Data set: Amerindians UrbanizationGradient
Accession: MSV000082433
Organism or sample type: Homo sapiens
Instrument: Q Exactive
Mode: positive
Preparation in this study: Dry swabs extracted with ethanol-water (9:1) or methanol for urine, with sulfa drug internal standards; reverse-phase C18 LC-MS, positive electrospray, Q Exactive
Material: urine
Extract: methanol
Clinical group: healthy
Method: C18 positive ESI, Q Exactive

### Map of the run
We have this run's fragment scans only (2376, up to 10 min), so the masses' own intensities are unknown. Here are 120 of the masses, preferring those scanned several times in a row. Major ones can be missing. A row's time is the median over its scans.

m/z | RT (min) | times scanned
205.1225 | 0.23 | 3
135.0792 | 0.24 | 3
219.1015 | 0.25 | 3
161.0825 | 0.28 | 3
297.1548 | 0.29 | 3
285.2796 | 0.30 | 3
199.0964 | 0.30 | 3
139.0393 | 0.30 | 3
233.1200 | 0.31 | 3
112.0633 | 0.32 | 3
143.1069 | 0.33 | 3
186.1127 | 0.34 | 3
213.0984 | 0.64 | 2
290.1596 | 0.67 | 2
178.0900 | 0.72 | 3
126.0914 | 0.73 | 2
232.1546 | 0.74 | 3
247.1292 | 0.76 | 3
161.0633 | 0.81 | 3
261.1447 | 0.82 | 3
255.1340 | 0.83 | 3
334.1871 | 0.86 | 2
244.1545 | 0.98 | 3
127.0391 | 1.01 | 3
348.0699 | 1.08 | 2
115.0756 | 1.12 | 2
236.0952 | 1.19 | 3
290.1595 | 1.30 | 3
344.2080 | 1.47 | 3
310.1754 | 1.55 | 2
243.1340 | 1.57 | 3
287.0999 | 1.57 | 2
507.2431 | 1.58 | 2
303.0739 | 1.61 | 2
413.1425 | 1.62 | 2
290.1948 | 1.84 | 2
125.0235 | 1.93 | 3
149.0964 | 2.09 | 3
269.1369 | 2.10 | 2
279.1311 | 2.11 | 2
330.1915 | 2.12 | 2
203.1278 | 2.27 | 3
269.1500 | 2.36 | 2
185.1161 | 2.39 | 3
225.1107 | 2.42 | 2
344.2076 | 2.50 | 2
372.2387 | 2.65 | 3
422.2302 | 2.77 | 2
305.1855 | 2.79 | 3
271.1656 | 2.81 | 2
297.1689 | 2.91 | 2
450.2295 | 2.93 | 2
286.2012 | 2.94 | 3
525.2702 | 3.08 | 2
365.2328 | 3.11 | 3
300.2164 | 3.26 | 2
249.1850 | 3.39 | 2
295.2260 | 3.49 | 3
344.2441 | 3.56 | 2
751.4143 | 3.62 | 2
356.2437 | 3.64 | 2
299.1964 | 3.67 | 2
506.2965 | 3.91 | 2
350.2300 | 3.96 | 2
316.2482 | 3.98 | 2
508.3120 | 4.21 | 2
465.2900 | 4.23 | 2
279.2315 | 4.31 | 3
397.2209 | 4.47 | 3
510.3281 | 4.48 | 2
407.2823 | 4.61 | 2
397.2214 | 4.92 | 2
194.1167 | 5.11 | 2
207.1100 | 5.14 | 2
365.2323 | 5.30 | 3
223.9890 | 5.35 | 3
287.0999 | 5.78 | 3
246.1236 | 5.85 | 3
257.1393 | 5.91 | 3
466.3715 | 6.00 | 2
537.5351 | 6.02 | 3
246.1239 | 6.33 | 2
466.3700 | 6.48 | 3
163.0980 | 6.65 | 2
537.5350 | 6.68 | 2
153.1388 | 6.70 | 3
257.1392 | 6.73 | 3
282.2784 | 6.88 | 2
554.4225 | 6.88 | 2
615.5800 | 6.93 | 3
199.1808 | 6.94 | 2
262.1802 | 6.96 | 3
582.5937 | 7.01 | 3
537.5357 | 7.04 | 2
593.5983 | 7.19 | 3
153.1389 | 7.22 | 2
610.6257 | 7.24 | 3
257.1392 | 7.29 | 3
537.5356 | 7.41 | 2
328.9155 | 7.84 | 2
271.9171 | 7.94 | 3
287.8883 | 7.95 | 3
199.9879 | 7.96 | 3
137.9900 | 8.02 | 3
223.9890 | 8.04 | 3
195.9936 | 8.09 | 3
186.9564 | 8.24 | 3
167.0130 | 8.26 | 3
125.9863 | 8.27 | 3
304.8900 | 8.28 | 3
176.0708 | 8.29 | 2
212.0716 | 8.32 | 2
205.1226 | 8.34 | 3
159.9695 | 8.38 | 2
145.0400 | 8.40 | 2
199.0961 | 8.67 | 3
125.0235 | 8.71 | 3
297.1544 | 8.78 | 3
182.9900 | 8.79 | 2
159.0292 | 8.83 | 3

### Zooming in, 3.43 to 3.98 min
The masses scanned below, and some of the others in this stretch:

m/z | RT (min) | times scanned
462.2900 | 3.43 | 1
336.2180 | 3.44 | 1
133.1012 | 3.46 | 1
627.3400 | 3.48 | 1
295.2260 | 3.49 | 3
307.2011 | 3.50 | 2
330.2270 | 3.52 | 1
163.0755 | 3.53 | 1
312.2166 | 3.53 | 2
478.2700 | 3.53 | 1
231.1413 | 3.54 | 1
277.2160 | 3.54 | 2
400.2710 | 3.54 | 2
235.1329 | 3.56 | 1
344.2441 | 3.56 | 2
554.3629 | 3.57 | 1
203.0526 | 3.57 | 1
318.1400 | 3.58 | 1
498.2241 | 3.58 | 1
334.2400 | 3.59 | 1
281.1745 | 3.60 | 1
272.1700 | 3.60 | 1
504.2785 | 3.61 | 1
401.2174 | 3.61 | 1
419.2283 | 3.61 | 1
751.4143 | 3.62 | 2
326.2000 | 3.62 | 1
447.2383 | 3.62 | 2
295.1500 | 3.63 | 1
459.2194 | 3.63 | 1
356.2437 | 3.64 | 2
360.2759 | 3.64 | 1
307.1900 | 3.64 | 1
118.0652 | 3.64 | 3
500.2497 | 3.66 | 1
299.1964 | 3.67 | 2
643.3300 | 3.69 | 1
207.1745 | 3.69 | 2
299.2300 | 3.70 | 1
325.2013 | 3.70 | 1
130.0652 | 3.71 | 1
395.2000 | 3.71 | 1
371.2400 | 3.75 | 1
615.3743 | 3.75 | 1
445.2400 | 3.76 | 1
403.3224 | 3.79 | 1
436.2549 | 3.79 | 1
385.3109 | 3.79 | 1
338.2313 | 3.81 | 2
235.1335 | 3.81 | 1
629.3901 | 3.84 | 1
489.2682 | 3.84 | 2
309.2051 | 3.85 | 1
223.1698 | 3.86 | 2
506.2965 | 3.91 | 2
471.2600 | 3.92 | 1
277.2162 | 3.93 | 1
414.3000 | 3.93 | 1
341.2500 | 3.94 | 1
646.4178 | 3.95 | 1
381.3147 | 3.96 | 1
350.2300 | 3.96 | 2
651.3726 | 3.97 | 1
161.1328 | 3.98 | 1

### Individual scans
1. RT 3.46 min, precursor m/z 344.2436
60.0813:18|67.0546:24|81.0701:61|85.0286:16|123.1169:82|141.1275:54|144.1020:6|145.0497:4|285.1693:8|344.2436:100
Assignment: Likely formula C18H33NO5 ([M+H]+, ion C18H34NO5+). (p = 0.86).
Assigned peaks: m/z 344.2436 C18H34NO5+ (precursor); m/z 285.1693 C15H25O5+ (loss of C3H9N); m/z 145.0497 C6H9O4+ (loss of C12H25NO); m/z 144.1020 C7H14NO2+; m/z 141.1275 C9H17O+; m/z 123.1169 C9H15+; m/z 85.0286 C4H5O2+; m/z 81.0701 C6H9+; m/z 67.0546 C5H7+; m/z 60.0813 C3H10N+

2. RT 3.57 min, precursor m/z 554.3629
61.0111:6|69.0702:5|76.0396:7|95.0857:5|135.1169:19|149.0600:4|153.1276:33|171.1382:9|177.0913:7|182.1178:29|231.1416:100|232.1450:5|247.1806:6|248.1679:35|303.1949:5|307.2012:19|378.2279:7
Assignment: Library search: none. Formula: undetermined. Low-mass fragments fit 153.1276 C10H17O+, 135.1169 C10H15+, 95.0857 C7H11+, 76.0396 C2H6NO2+, 69.0702 C5H9+.

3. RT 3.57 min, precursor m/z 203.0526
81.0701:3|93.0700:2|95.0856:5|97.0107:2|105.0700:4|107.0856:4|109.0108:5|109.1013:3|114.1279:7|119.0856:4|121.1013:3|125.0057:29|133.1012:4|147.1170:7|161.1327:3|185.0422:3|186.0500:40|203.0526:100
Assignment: [M+H]+ of C12H10OS; best candidate, uncertain: Diphenylsulfoxide, [O-][S+](c1ccccc1)c1ccccc1. (p = 0.60).
Candidates for C12H10OS [M+H]+, with the chance of each: 0.60 Diphenylsulfoxide, [O-][S+](c1ccccc1)c1ccccc1; 0.40 none of these
Assigned peaks: m/z 203.0526 C12H11OS+ (precursor); m/z 186.0500 C12H10S+•; m/z 185.0422 C12H9S+ (loss of H2O); m/z 125.0057 C6H5OS+ (loss of C6H6); m/z 109.0108 C6H5S+ (loss of C6H6O); m/z 105.0700 C8H9+ (loss of C4H2OS); m/z 97.0107 C5H5S+ (loss of C7H6O)

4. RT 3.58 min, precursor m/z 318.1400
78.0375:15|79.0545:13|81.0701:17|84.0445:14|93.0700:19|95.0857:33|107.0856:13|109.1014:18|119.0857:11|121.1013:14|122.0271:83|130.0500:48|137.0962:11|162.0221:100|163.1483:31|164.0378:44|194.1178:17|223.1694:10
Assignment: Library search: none. Formula: undetermined. Low-mass fragments fit 109.1014 C8H13+, 107.0856 C8H11+, 95.0857 C7H11+, 93.0700 C7H9+, 84.0445 C4H6NO+, 81.0701 C6H9+, 79.0545 C6H7+.

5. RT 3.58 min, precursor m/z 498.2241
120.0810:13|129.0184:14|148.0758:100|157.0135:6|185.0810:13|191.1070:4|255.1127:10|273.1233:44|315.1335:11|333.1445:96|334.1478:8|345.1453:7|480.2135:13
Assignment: Likely formula C26H31N3O7 ([M+H]+, ion C26H32N3O7+). (p = 0.74).
Assigned peaks: m/z 480.2135 C26H30N3O6+ (loss of H2O); m/z 345.1453 C18H21N2O5+ (loss of C8H11NO2); m/z 333.1445 C17H21N2O5+ (loss of C9H11NO2); m/z 315.1335 C17H19N2O4+ (loss of C9H13NO3); m/z 273.1233 C15H17N2O3+; m/z 255.1127 C15H15N2O2+; m/z 191.1070 C12H15O2+; m/z 185.0810 C9H13O4+; m/z 157.0135 C6H5O5+; m/z 148.0758 C9H10NO+; m/z 129.0184 C5H5O4+; m/z 120.0810 C8H10N+

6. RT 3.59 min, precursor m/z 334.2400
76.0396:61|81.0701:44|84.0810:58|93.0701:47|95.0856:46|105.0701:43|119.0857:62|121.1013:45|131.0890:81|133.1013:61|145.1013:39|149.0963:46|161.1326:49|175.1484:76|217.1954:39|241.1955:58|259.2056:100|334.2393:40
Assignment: The ion is C20H32NO3+. (p = 0.99).
Assigned peaks: m/z 334.2393 C20H32NO3+ (precursor); m/z 259.2056 C18H27O+ (loss of C2H5NO2); m/z 241.1955 C18H25+ (loss of C2H7NO3); m/z 217.1954 C16H25+ (loss of C4H7NO3); m/z 175.1484 C13H19+ (loss of C7H13NO3); m/z 161.1326 C12H17+ (loss of C8H15NO3); m/z 149.0963 C10H13O+ (loss of C10H19NO2); m/z 145.1013 C11H13+ (loss of C9H19NO3); m/z 133.1013 C10H13+; m/z 121.1013 C9H13+; m/z 119.0857 C9H11+; m/z 105.0701 C8H9+; m/z 95.0856 C7H11+; m/z 93.0701 C7H9+; m/z 84.0810 C5H10N+; m/z 81.0701 C6H9+; m/z 76.0396 C2H6NO2+

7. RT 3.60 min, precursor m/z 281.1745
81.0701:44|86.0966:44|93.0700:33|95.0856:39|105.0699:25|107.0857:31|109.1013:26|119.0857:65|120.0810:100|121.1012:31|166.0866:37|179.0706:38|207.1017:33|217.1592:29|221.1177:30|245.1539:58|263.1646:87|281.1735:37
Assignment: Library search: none. Formula: undetermined. Precursor loses H2O to 263.1646, 2 H2O to 245.1539, CH2O2 + H2O to 217.1592. Low-mass fragments fit 121.1012 C9H13+, 120.0810 C8H10N+, 119.0857 C9H11+, 109.1013 C8H13+, 107.0857 C8H11+, 105.0699 C8H9+, 95.0856 C7H11+, 93.0700 C7H9+, 86.0966 C5H12N+, 81.0701 C6H9+. Commonly read as 120.0810 (phenylalanine immonium), 86.0966 (leucine or isoleucine immonium), though other structures fit.

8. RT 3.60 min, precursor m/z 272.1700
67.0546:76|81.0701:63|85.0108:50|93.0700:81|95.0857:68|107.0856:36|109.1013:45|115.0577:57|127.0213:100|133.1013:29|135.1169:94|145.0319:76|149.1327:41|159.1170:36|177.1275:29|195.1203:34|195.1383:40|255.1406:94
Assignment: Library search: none. Formula: undetermined. Low-mass fragments fit 149.1327 C11H17+, 93.0700 C7H9+, 81.0701 C6H9+, 67.0546 C5H7+.

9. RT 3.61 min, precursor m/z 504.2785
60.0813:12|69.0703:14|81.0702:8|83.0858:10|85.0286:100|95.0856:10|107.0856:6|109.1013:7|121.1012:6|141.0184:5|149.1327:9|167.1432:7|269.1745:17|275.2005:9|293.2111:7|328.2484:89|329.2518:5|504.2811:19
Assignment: Tentative composition C24H42NO10+. A better scan would help confirm this. (p = 0.76).
Assigned peaks: m/z 504.2811 C24H42NO10+ (precursor); m/z 328.2484 C18H34NO4+ (loss of C6H8O6); m/z 293.2111 C18H29O3+; m/z 275.2005 C18H27O2+; m/z 269.1745 C15H25O4+; m/z 167.1432 C11H19O+; m/z 149.1327 C11H17+; m/z 141.0184 C6H5O4+; m/z 121.1012 C9H13+; m/z 109.1013 C8H13+; m/z 107.0856 C8H11+; m/z 95.0856 C7H11+; m/z 85.0286 C4H5O2+; m/z 83.0858 C6H11+; m/z 81.0702 C6H9+; m/z 69.0703 C5H9+; m/z 60.0813 C3H10N+

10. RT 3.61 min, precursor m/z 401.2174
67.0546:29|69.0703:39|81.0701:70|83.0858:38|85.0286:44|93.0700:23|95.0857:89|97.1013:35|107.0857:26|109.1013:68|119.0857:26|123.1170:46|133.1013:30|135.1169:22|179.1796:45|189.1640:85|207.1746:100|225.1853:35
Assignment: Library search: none. Formula: undetermined. Precursor loses C6H8O6 to 225.1853. Low-mass fragments fit 135.1169 C10H15+, 133.1013 C10H13+, 123.1170 C9H15+, 119.0857 C9H11+, 109.1013 C8H13+, 107.0857 C8H11+, 97.1013 C7H13+, 95.0857 C7H11+, 93.0700 C7H9+, 85.0286 C4H5O2+, 83.0858 C6H11+, 81.0701 C6H9+, 69.0703 C5H9+, 67.0546 C5H7+.

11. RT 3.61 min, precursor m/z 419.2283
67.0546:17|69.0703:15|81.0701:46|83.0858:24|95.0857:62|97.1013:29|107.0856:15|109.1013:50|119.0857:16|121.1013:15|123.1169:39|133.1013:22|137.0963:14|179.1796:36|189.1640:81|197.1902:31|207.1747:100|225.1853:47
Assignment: Likely formula C20H34O9 ([M+H]+, ion C20H35O9+). (p = 0.86).
Assigned peaks: m/z 225.1853 C14H25O2+ (loss of C6H10O7); m/z 207.1747 C14H23O+; m/z 197.1902 C13H25O+; m/z 189.1640 C14H21+; m/z 179.1796 C13H23+; m/z 137.0963 C9H13O+; m/z 133.1013 C10H13+; m/z 123.1169 C9H15+; m/z 121.1013 C9H13+; m/z 119.0857 C9H11+; m/z 109.1013 C8H13+; m/z 107.0856 C8H11+; m/z 97.1013 C7H13+; m/z 95.0857 C7H11+; m/z 83.0858 C6H11+; m/z 81.0701 C6H9+; m/z 69.0703 C5H9+; m/z 67.0546 C5H7+

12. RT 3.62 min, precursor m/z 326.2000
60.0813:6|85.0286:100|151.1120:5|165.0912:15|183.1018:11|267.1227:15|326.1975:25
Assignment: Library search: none. Formula candidates: C14H32NO5S+, score 0.08. Low-mass fragments fit 151.1120 C10H15O+, 85.0286 C4H5O2+, 60.0813 C3H10N+. Commonly read as 85.0286 (the acylcarnitine marker), though other structures fit.

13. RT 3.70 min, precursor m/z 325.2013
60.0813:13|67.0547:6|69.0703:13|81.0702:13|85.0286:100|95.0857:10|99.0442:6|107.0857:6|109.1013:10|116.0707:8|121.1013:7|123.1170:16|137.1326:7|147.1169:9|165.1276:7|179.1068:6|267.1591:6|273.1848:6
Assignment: Tentative composition C18H29O5+. May be an in-source fragment. (p = 0.78).
Assigned peaks: m/z 267.1591 C15H23O4+ (loss of C3H6O); m/z 179.1068 C11H15O2+ (loss of C7H14O3); m/z 165.1276 C11H17O+ (loss of C7H12O4); m/z 147.1169 C11H15+ (loss of C7H14O5); m/z 137.1326 C10H17+ (loss of C8H12O5); m/z 123.1170 C9H15+; m/z 121.1013 C9H13+; m/z 109.1013 C8H13+; m/z 107.0857 C8H11+; m/z 99.0442 C5H7O2+; m/z 95.0857 C7H11+; m/z 85.0286 C4H5O2+; m/z 81.0702 C6H9+; m/z 69.0703 C5H9+; m/z 67.0547 C5H7+

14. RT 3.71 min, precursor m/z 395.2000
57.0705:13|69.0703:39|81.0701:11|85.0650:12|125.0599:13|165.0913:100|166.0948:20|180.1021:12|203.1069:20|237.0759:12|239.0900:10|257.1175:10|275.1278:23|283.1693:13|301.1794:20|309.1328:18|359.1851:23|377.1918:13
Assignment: Tentative composition C20H31N2O4S+. (p = 0.53).
Assigned peaks: m/z 377.1918 C20H29N2O3S+ (loss of H2O); m/z 301.1794 C19H25O3+ (loss of CH6N2OS); m/z 275.1278 C16H19O4+ (loss of C4H12N2S); m/z 257.1175 C16H17O3+; m/z 203.1069 C13H15O2+ (loss of C7H16N2O2S); m/z 180.1021 C10H14NO2+; m/z 165.0913 C10H13O2+; m/z 125.0599 C7H9O2+; m/z 85.0650 C5H9O+; m/z 81.0701 C6H9+; m/z 69.0703 C5H9+; m/z 57.0705 C4H9+

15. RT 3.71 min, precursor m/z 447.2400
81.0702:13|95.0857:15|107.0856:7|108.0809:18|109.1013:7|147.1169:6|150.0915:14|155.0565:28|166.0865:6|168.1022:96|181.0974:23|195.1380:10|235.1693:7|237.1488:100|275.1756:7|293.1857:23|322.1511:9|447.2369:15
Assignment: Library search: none. Formula candidates: C26H31N4O3+, score 0.18. Low-mass fragments fit 150.0915 C9H12NO+, 147.1169 C11H15+, 109.1013 C8H13+, 108.0809 C7H10N+, 107.0856 C8H11+, 95.0857 C7H11+, 81.0702 C6H9+.

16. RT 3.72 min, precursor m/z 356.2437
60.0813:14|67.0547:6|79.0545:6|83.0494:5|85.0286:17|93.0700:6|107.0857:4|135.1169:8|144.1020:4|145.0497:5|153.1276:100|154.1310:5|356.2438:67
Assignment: Likely formula C19H33NO5 ([M+H]+, ion C19H34NO5+). (p = 0.82).
Assigned peaks: m/z 356.2438 C19H34NO5+ (precursor); m/z 153.1276 C10H17O+; m/z 145.0497 C6H9O4+; m/z 144.1020 C7H14NO2+; m/z 135.1169 C10H15+; m/z 107.0857 C8H11+; m/z 93.0700 C7H9+; m/z 85.0286 C4H5O2+; m/z 83.0494 C5H7O+; m/z 79.0545 C6H7+; m/z 67.0547 C5H7+; m/z 60.0813 C3H10N+

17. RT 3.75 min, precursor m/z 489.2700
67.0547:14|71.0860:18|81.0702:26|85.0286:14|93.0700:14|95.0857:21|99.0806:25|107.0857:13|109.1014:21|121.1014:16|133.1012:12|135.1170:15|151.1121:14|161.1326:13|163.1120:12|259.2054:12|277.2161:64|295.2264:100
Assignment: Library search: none. Formula candidates: C24H41O10+, score 0.81. If C24H41O10+: assigned product ions: 295.2264 C18H31O3+, 277.2161 C18H29O2+, 259.2054 C18H27O+, 163.1120 C11H15O+, 161.1326 C12H17+, 151.1121 C10H15O+, 135.1170 C10H15+, 133.1012 C10H13+, 121.1014 C9H13+, 109.1014 C8H13+, 107.0857 C8H11+, 99.0806 C6H11O+, 95.0857 C7H11+, 93.0700 C7H9+, 85.0286 C4H5O2+, 81.0702 C6H9+, 71.0860 C5H11+, 67.0547 C5H7+.

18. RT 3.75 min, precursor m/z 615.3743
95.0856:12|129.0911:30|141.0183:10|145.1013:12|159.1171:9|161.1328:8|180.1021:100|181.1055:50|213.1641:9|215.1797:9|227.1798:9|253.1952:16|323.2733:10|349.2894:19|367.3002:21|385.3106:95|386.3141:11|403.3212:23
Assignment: Likely formula C32H54O11 ([M+H]+, ion C32H55O11+).

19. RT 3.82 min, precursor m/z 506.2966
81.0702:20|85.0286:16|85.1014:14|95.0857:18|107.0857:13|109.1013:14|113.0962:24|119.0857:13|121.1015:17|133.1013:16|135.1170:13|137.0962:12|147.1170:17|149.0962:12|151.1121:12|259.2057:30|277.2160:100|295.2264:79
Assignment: Likely formula C24H40O10 ([M+NH4]+, ion C24H44NO10+). A better scan would help confirm this. (p = 0.82).
Assigned peaks: m/z 295.2264 C18H31O3+; m/z 277.2160 C18H29O2+; m/z 259.2057 C18H27O+; m/z 151.1121 C10H15O+; m/z 149.0962 C10H13O+; m/z 147.1170 C11H15+; m/z 137.0962 C9H13O+; m/z 135.1170 C10H15+; m/z 133.1013 C10H13+; m/z 121.1015 C9H13+; m/z 119.0857 C9H11+; m/z 113.0962 C7H13O+; m/z 109.1013 C8H13+; m/z 107.0857 C8H11+; m/z 95.0857 C7H11+; m/z 85.1014 C6H13+; m/z 85.0286 C4H5O2+; m/z 81.0702 C6H9+

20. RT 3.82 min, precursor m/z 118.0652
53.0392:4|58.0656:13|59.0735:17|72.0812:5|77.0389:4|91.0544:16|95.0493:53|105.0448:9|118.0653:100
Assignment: The ion is C8H8N+.

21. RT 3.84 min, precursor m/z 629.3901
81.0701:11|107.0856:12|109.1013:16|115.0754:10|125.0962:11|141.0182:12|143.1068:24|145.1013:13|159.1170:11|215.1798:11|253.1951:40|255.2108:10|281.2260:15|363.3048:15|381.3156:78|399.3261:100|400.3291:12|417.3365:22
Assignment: Likely formula C33H56O11 ([M+H]+, ion C33H57O11+). (p = 0.93). Class: Steroids and steroid derivatives.
Assigned peaks: m/z 417.3365 C27H45O3+; m/z 399.3261 C27H43O2+; m/z 281.2260 C21H29+; m/z 255.2108 C19H27+; m/z 253.1951 C19H25+; m/z 215.1798 C16H23+; m/z 159.1170 C12H15+; m/z 145.1013 C11H13+; m/z 143.1068 C8H15O2+; m/z 141.0182 C6H5O4+; m/z 125.0962 C8H13O+; m/z 115.0754 C6H11O2+; m/z 109.1013 C8H13+; m/z 107.0856 C8H11+; m/z 81.0701 C6H9+

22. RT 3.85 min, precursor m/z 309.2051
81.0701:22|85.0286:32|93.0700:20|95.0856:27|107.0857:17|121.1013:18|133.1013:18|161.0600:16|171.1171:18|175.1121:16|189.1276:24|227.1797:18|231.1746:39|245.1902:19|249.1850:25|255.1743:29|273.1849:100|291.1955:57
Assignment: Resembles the [M+H]+ spectrum of 4-acetyloxy-8-(3-oxo-2-pent-2-enylcyclopenten-1-yl)octanoic acid (CCC=CCC1=C(CCCCC(CCC(=O)O)OC(C)=O)CCC1=O, m/z 351.2166); the precursor differs by -C2H2O. Ion C18H29O4+, neutral C18H28O4. The link is tentative.
Assigned peaks: m/z 291.1955 C18H27O3+ (loss of H2O); m/z 273.1849 C18H25O2+ (loss of 2 H2O); m/z 255.1743 C18H23O+ (loss of 3 H2O); m/z 249.1850 C16H25O2+ (loss of C2H4O2); m/z 245.1902 C17H25O+ (loss of CH2O2 + H2O); m/z 231.1746 C16H23O+ (loss of C2H6O3); m/z 227.1797 C17H23+; m/z 189.1276 C13H17O+ (loss of C5H12O3); m/z 175.1121 C12H15O+ (loss of C6H14O3); m/z 133.1013 C10H13+ (loss of C8H16O4); m/z 121.1013 C9H13+ (loss of C9H16O4); m/z 107.0857 C8H11+; m/z 95.0856 C7H11+; m/z 93.0700 C7H9+; m/z 81.0701 C6H9+

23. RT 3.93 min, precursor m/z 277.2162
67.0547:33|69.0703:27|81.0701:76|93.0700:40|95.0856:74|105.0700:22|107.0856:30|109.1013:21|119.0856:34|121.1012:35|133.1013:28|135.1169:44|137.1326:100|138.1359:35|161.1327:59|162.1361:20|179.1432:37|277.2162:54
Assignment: The ion is C18H29O2+. (p = 1.00).
Assigned peaks: m/z 277.2162 C18H29O2+ (precursor); m/z 179.1432 C12H19O+ (loss of C6H10O); m/z 161.1327 C12H17+ (loss of C6H12O2); m/z 137.1326 C10H17+ (loss of C8H12O2); m/z 135.1169 C10H15+ (loss of C8H14O2); m/z 133.1013 C10H13+ (loss of C8H16O2); m/z 121.1012 C9H13+ (loss of C9H16O2); m/z 119.0856 C9H11+ (loss of C9H18O2); m/z 109.1013 C8H13+ (loss of C10H16O2); m/z 107.0856 C8H11+ (loss of C10H18O2); m/z 105.0700 C8H9+ (loss of C10H20O2); m/z 95.0856 C7H11+ (loss of C11H18O2); m/z 93.0700 C7H9+ (loss of C11H20O2); m/z 81.0701 C6H9+ (loss of C12H20O2); m/z 69.0703 C5H9+; m/z 67.0547 C5H7+

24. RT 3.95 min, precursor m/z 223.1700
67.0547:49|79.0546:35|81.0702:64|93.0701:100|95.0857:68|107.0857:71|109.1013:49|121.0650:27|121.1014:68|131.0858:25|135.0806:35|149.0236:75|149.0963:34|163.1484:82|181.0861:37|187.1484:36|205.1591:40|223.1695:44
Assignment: The ion is C14H23O2+. (p = 1.00).
Assigned peaks: m/z 223.1695 C14H23O2+ (precursor); m/z 205.1591 C14H21O+ (loss of H2O); m/z 187.1484 C14H19+ (loss of 2 H2O); m/z 163.1484 C12H19+ (loss of C2H4O2); m/z 149.0963 C10H13O+ (loss of C4H10O); m/z 135.0806 C9H11O+ (loss of C5H12O); m/z 121.1014 C9H13+ (loss of C5H10O2); m/z 121.0650 C8H9O+ (loss of C6H14O); m/z 109.1013 C8H13+ (loss of C6H10O2); m/z 107.0857 C8H11+ (loss of C6H12O2); m/z 95.0857 C7H11+ (loss of C7H12O2); m/z 93.0701 C7H9+ (loss of C7H14O2); m/z 81.0702 C6H9+ (loss of C8H14O2); m/z 79.0546 C6H7+ (loss of C8H16O2); m/z 67.0547 C5H7+ (loss of C9H16O2)

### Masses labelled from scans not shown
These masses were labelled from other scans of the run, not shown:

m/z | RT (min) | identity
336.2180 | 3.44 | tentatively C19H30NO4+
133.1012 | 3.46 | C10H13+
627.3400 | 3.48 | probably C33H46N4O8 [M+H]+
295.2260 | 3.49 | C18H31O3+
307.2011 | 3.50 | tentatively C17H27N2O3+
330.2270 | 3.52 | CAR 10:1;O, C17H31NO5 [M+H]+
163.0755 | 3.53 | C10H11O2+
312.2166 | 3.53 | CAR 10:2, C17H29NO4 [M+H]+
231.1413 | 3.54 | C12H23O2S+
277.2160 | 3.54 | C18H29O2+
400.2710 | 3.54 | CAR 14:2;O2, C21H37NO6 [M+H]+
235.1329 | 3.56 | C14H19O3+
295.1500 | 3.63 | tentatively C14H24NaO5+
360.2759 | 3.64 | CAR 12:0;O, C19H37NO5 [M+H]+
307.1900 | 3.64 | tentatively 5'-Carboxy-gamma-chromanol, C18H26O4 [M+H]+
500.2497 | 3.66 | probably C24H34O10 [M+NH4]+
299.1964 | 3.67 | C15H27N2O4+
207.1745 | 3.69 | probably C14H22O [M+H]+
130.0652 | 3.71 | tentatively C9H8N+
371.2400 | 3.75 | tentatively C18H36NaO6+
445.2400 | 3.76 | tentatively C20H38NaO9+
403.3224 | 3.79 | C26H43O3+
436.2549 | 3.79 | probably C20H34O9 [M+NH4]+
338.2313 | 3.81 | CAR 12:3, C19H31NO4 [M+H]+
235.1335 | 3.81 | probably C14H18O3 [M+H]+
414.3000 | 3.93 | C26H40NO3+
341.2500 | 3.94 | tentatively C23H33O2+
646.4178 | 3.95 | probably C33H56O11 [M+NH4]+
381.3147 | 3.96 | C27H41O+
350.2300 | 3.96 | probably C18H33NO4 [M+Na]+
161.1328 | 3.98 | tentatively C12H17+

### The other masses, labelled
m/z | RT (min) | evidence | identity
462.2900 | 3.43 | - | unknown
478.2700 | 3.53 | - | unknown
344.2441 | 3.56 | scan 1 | probably C18H33NO5 [M+H]+
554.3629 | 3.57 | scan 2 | unknown
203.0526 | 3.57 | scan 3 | tentatively Diphenylsulfoxide, C12H10OS [M+H]+, usually a lab contaminant
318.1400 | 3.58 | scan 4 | unknown
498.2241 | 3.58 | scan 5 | probably C26H31N3O7 [M+H]+
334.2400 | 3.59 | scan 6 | C20H32NO3+
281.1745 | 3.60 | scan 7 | unknown
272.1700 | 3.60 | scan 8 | unknown
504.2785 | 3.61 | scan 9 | tentatively C24H42NO10+
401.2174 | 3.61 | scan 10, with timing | probably [M+H-H2O]+ of the molecule that gives 419.2283 (C20H34O9)
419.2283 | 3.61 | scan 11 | probably C20H34O9 [M+H]+
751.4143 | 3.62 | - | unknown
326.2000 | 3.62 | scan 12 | unknown
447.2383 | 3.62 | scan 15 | unknown
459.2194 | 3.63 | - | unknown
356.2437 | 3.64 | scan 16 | probably C19H33NO5 [M+H]+
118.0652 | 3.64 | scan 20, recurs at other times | probably C8H8N+ (perhaps background, or a peak's tail)
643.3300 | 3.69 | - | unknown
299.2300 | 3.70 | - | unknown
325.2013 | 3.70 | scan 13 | tentatively C18H29O5+
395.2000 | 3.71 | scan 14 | tentatively C20H31N2O4S+
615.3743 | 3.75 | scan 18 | probably C32H54O11 [M+H]+
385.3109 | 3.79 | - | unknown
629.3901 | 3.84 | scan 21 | probably C33H56O11 [M+H]+
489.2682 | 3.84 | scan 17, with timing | probably [M+H]+ of the molecule that gives 506.2965 (C24H40O10)
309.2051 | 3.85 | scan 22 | probably C18H28O4 [M+H]+
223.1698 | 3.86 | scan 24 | C14H23O2+
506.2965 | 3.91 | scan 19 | probably C24H40O10 [M+NH4]+
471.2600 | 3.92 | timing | probably [M+H-H2O]+ of the molecule that gives 506.2965 (C24H40O10)
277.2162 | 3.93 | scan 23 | C18H29O2+
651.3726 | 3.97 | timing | probably [M+Na]+ of the molecule that gives 646.4178 (C33H56O11)

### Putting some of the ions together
- At 3.61 min, 2 masses probably come from one molecule, C20H34O9: 419.2283 [M+H]+ and 401.2174 [M+H-H2O]+.
- At 3.91 min, 3 masses probably come from one molecule, C24H40O10: 506.2965 [M+NH4]+, 489.2682 [M+H]+ and 471.2600 [M+H-H2O]+.
- At 3.95 min, 2 masses probably come from one molecule, C33H56O11: 646.4178 [M+NH4]+ and 651.3726 [M+Na]+.